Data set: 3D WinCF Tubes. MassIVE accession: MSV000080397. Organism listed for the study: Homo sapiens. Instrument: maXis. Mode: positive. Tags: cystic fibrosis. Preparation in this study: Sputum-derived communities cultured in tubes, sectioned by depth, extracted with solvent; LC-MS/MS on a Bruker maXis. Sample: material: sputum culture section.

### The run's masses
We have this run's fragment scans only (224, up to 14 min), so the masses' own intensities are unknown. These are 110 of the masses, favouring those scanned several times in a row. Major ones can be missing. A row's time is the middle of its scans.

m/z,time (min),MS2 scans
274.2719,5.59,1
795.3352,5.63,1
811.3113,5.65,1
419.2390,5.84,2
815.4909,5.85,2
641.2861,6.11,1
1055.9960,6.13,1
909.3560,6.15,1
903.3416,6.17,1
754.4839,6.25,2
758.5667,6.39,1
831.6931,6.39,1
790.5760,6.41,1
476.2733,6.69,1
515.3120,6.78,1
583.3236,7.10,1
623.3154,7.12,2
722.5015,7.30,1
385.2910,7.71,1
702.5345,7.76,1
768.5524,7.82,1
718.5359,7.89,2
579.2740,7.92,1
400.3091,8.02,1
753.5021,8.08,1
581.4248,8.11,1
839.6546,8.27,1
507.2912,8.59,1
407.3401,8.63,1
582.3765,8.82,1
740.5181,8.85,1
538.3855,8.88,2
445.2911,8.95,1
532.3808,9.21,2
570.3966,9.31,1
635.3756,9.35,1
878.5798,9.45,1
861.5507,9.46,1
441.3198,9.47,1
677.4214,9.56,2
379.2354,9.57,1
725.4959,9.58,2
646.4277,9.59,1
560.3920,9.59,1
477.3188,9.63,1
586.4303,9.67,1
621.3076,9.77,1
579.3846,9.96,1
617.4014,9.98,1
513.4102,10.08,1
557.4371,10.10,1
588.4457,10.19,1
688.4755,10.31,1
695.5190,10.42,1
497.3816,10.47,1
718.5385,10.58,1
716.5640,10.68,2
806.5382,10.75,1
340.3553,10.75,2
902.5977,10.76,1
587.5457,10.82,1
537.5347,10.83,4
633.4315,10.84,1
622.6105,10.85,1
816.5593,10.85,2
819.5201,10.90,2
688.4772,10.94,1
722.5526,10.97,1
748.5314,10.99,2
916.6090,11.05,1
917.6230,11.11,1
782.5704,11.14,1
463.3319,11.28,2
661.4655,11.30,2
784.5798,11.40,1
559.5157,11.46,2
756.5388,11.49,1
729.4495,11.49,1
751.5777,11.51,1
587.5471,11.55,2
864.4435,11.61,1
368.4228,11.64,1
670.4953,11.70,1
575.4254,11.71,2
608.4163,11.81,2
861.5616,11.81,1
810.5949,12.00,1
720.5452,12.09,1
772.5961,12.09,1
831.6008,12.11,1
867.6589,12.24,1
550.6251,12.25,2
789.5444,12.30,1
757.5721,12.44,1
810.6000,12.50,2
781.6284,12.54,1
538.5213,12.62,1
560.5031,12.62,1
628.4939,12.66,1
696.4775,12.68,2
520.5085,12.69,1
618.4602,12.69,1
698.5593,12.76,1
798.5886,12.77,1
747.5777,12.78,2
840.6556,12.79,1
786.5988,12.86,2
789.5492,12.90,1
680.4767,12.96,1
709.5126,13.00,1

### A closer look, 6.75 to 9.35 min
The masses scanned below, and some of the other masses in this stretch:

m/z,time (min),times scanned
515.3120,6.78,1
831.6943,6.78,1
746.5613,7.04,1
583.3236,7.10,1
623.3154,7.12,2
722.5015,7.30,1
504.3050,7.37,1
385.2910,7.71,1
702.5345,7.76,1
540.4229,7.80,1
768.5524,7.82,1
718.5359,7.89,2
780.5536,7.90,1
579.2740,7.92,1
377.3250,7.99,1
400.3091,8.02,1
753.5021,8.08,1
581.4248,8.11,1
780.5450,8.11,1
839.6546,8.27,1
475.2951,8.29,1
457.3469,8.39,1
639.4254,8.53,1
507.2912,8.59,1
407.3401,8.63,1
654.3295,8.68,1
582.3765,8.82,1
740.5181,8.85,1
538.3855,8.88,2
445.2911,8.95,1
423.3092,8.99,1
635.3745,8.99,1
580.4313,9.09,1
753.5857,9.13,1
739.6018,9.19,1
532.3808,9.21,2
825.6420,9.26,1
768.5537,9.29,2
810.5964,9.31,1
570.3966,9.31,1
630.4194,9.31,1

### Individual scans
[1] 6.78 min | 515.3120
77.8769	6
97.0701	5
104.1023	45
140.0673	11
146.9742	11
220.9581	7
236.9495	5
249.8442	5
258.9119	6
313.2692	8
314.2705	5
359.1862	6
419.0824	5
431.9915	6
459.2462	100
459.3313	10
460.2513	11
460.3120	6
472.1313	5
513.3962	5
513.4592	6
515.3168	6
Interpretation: Ion formula probably C25H49NaO7P+. This ion alone may not settle the call.
Assigned peaks:
459.2462: C21H41NaO7P+ (C4H8 lost)

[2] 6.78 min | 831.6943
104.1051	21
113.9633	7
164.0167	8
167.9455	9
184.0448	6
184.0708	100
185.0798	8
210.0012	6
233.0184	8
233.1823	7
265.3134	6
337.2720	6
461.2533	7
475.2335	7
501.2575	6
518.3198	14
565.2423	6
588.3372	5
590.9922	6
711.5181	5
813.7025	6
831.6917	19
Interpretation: Ion formula probably C47H96N2O7P+.
Assigned peaks:
185.0798: C9H13O4+
337.2720: C21H37O3+
831.6917: precursor

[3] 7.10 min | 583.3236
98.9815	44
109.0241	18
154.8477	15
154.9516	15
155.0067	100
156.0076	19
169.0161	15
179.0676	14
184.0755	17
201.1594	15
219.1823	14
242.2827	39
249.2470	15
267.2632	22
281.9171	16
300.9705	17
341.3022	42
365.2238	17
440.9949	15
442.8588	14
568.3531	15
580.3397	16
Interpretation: Ion formula probably C27H52O11P+. This ion alone may not settle the call. Much of the strong signal is not assigned to this ion.

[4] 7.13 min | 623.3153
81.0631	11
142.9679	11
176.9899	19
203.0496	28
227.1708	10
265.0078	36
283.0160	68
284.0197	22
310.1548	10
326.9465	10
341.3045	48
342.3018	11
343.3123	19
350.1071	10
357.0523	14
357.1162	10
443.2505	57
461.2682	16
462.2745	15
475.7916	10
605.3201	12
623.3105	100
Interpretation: Ion formula probably C27H53NaO12P+. This scan alone may not settle the call.
Assigned peaks:
341.3045: C21H41O3+
357.0523: C9H19NaO11P+
443.2505: C21H41NaO6P+
623.3105: precursor

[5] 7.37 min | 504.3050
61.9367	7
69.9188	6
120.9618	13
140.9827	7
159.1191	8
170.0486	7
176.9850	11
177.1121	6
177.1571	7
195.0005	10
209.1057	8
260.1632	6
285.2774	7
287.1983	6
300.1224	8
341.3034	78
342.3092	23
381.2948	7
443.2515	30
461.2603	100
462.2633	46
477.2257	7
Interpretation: Tentatively the lipid LPE 18:0 (C23H48NO7P, [M+Na]+).
Assigned peaks:
177.1121: C8H17O4+
195.0005: C3H9NaO6P+
285.2774: C18H37O2+
341.3034: C21H41O3+
381.2948: C21H42NaO4+
443.2515: C21H41NaO6P+ (C2H7NO lost)
461.2603: C21H43NaO7P+ (C2H5N lost)

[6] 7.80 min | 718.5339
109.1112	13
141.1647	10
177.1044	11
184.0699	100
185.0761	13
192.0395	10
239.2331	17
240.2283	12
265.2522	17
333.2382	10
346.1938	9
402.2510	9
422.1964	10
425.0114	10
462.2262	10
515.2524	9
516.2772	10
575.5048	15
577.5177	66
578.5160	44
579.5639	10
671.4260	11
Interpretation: Ion formula C39H77NO8P+; adduct and structure open.

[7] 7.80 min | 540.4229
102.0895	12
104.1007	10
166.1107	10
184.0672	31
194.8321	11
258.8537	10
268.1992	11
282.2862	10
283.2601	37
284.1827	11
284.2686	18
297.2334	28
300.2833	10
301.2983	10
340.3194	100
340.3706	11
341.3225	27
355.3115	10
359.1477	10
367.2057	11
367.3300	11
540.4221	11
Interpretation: Ion formula probably C31H58NO6+. This scan alone may not settle the call.
Assigned peaks:
283.2601: C18H35O2+
284.1827: C15H26NO4+
340.3194: C21H42NO2+
540.4221: precursor

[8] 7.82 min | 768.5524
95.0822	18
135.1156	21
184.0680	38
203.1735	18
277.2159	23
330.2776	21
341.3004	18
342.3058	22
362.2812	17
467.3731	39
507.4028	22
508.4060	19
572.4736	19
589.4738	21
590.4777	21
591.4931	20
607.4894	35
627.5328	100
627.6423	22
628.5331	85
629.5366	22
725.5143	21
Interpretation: Ion formula probably C43H79NO8P+. Class: Glycerophospholipids.
Assigned peaks:
135.1156: C10H15+
277.2159: C18H29O2+
330.2776: C22H36NO+
467.3731: C28H51O5+
507.4028: C31H55O5+
572.4736: C33H67NO4P+
589.4738: C37H66O3P+
627.5328: C41H71O4+
725.5143: C41H74O8P+ (C2H5N lost)

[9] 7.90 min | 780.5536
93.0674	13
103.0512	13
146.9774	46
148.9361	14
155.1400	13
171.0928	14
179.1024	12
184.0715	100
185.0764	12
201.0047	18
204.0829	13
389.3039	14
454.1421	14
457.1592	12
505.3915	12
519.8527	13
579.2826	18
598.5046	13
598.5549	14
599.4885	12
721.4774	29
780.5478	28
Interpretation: Ion formula probably C44H79NO8P+. Class: Glycerophospholipids.
Assigned peaks:
389.3039: C25H41O3+
505.3915: C31H53O5+
598.5549: C40H72NO2+
721.4774: C41H70O8P+ (C3H9N lost)
780.5478: precursor

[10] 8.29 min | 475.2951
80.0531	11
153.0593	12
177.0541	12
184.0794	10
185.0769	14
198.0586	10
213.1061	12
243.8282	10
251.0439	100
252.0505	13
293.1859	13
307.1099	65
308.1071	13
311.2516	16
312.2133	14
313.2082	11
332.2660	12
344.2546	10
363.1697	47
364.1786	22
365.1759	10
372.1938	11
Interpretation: Ion formula probably C28H44O4P+. This scan alone may not settle the call.
Assigned peaks:
251.0439: C12H12O4P+
293.1859: C14H30O4P+
307.1099: C16H20O4P+
363.1697: C20H28O4P+
Possible structures for C28H43O4P [M+H]+ (probability):
0.21 CC(C)(C)CC(C)(C)c1ccc(OP(=O)(O)Oc2ccc(C(C)(C)CC(C)(C)C)cc2)cc1
0.13 bis(4-tert-butylphenyl) 2-ethylhexyl phosphate, CCCCC(CC)COP(=O)(Oc1ccc(C(C)(C)C)cc1)Oc1ccc(C(C)(C)C)cc1
0.05 bis(2,4-ditert-butylphenyl) hydrogen phosphate, CC(C)(C)c1ccc(OP(=O)(O)Oc2ccc(C(C)(C)C)cc2C(C)(C)C)c(C(C)(C)C)c1
0.03 bis(4-octylphenyl) hydrogen phosphate, CCCCCCCCc1ccc(OP(=O)(O)Oc2ccc(CCCCCCCC)cc2)cc1
0.58 not listed

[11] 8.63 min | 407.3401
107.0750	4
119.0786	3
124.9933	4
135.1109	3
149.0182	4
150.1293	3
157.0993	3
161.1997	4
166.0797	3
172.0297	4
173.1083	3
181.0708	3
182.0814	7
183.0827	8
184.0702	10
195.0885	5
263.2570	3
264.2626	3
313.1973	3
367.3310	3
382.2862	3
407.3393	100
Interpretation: Low-mass fragments fit 135.1109 C5H15N2O2+.

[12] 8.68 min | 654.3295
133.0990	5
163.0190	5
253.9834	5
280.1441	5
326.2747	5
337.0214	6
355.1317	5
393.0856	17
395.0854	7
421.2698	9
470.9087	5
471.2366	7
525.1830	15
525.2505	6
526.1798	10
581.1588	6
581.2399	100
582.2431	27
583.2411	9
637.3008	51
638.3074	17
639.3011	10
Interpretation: Ion formula probably C33H54NO8P2+. The call may need more than this one scan.
Assigned peaks:
393.0856: C15H23O8P2+
525.1830: C25H35O8P2+
525.2505: C27H43O6P2+
581.2399: C29H43O8P2+ (C4H11N lost)
637.3008: C33H51O8P2+ (NH3 lost)
Possible structures for C33H50O8P2 [M+NH4]+ (probability):
0.30 CC(C)(C)c1ccc(OP2(=O)OCC3(CO2)COP(=O)(Oc2ccc(C(C)(C)C)cc2C(C)(C)C)OC3)c(C(C)(C)C)c1
0.70 not listed

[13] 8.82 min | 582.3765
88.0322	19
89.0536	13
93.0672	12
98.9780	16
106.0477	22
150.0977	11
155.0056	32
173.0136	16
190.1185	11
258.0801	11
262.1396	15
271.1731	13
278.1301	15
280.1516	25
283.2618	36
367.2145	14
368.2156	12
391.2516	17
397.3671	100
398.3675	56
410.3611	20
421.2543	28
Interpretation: Tentatively the lipid LPS 22:0 (C28H56NO9P, [M+H]+).
Assigned peaks:
280.1516: C15H22NO4+
283.2618: C18H35O2+
368.2156: C16H35NO6P+
397.3671: C25H49O3+
410.3611: C25H48NO3+

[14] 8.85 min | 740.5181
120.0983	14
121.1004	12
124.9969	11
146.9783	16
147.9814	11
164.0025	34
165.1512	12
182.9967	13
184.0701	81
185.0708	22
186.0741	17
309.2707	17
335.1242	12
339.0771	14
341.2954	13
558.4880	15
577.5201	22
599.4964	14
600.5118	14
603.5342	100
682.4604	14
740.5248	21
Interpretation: Ion formula probably C41H75NO8P+.
Assigned peaks:
121.1004: C9H13+
558.4880: C36H64NO3+
600.5118: C35H71NO4P+
603.5342: C39H71O4+
740.5248: precursor

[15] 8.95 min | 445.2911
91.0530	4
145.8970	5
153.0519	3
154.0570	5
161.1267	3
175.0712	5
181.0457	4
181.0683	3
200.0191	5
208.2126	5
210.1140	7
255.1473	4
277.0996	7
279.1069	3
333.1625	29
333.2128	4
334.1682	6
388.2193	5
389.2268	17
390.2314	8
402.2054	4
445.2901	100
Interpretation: Ion formula probably C25H42NaO5+. This ion alone may not settle the call.

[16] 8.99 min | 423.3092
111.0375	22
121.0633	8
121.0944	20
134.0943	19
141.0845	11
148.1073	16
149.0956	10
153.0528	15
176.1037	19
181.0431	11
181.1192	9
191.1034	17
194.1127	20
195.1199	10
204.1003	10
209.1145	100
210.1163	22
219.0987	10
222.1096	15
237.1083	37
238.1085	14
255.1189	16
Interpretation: Ion formula probably C25H43O5+. This scan alone may not settle the call. Much of the strong signal is not assigned to this ion.

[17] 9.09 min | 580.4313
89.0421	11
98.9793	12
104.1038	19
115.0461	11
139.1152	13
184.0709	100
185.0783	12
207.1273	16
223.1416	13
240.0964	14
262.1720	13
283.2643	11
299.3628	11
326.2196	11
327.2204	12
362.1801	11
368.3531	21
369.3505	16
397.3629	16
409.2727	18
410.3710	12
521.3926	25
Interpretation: Tentatively the lipid PC O-22:0 (C30H62NO7P, [M+H]+).
Assigned peaks:
283.2643: C18H35O2+
368.3531: C23H46NO2+
369.3505: C27H45+
397.3629: C25H49O3+
409.2727: C20H42O6P+
521.3926: C28H58O6P+ (C2H5NO lost)

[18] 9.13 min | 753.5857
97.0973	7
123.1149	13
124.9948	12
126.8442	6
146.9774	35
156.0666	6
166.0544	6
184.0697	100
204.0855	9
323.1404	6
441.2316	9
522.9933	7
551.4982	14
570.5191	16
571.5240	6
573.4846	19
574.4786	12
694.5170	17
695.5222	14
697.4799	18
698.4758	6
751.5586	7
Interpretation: Ion formula probably C41H83N2NaO6P+.

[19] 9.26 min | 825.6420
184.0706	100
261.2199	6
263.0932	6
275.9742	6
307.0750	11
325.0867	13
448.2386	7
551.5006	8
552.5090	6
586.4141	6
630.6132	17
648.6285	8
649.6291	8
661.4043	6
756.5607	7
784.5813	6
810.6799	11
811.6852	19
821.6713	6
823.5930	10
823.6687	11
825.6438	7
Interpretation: Ion formula probably C47H90N2O7P+. This scan alone may not settle the call.

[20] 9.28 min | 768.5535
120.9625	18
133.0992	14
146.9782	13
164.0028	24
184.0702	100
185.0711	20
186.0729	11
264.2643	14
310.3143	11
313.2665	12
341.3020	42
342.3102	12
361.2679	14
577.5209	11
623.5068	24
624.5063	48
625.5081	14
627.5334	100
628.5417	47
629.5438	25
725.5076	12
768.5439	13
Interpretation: Ion formula C43H79NO8P+; adduct and structure open.
Assigned peaks:
341.3020: C21H41O3+
623.5068: C41H67O4+
624.5063: C37H71NO4P+
627.5334: C41H71O4+
628.5417: C37H75NO4P+
725.5076: C41H74O8P+ (C2H5N lost)
768.5439: precursor

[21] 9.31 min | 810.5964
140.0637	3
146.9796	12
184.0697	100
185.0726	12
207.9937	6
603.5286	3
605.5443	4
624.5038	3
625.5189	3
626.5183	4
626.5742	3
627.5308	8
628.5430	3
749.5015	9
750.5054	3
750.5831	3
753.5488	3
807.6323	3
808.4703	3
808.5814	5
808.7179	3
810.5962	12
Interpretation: Ion formula C46H85NO8P+; adduct and structure open.

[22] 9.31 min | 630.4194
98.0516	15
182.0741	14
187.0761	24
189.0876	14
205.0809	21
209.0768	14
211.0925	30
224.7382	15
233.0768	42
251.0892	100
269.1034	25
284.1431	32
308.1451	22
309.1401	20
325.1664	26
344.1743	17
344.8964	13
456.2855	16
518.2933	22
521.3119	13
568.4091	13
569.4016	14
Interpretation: Ion formula probably C33H60NO10+. This scan alone may not settle the call.
Assigned peaks:
187.0761: C12H11O2+
251.0892: C13H15O5+
284.1431: C21H18N+
518.2933: C25H44NO10+
569.4016: C32H57O8+ (CH3NO2 lost)

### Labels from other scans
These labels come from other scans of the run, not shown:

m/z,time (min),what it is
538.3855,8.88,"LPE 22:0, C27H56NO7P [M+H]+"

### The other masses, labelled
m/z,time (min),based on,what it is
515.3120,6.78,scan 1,tentatively C25H49NaO7P+
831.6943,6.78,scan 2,tentatively C47H96N2O7P+
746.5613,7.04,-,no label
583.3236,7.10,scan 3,tentatively C27H52O11P+ (the spectrum may be mixed)
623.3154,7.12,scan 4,tentatively C27H53NaO12P+
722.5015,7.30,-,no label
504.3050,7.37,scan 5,"tentatively LPE 18:0, C23H48NO7P [M+Na]+"
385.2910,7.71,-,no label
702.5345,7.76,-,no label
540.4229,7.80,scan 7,tentatively C31H58NO6+
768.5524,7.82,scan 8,tentatively C43H79NO8P+
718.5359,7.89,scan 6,probably C39H77NO8P+
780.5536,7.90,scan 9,tentatively C44H79NO8P+
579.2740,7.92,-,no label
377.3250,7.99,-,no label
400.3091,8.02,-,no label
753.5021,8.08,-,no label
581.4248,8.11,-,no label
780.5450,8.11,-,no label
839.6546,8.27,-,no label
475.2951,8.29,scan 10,tentatively C28H44O4P+
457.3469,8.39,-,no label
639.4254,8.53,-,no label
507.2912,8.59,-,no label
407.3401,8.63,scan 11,no label
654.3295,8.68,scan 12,tentatively C33H54NO8P2+
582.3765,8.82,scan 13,"tentatively LPS 22:0, C28H56NO9P [M+H]+"
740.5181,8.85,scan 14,tentatively C41H75NO8P+
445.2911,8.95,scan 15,tentatively C25H42NaO5+
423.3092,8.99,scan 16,tentatively C25H43O5+ (the spectrum may be mixed)
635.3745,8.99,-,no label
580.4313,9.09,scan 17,"tentatively PC O-22:0, C30H62NO7P [M+H]+"
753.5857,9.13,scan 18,tentatively C41H83N2NaO6P+
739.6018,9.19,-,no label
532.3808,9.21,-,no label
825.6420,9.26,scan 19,tentatively C47H90N2O7P+
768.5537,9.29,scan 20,C43H79NO8P+
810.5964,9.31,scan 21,probably C46H85NO8P+
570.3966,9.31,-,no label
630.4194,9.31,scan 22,tentatively C33H60NO10+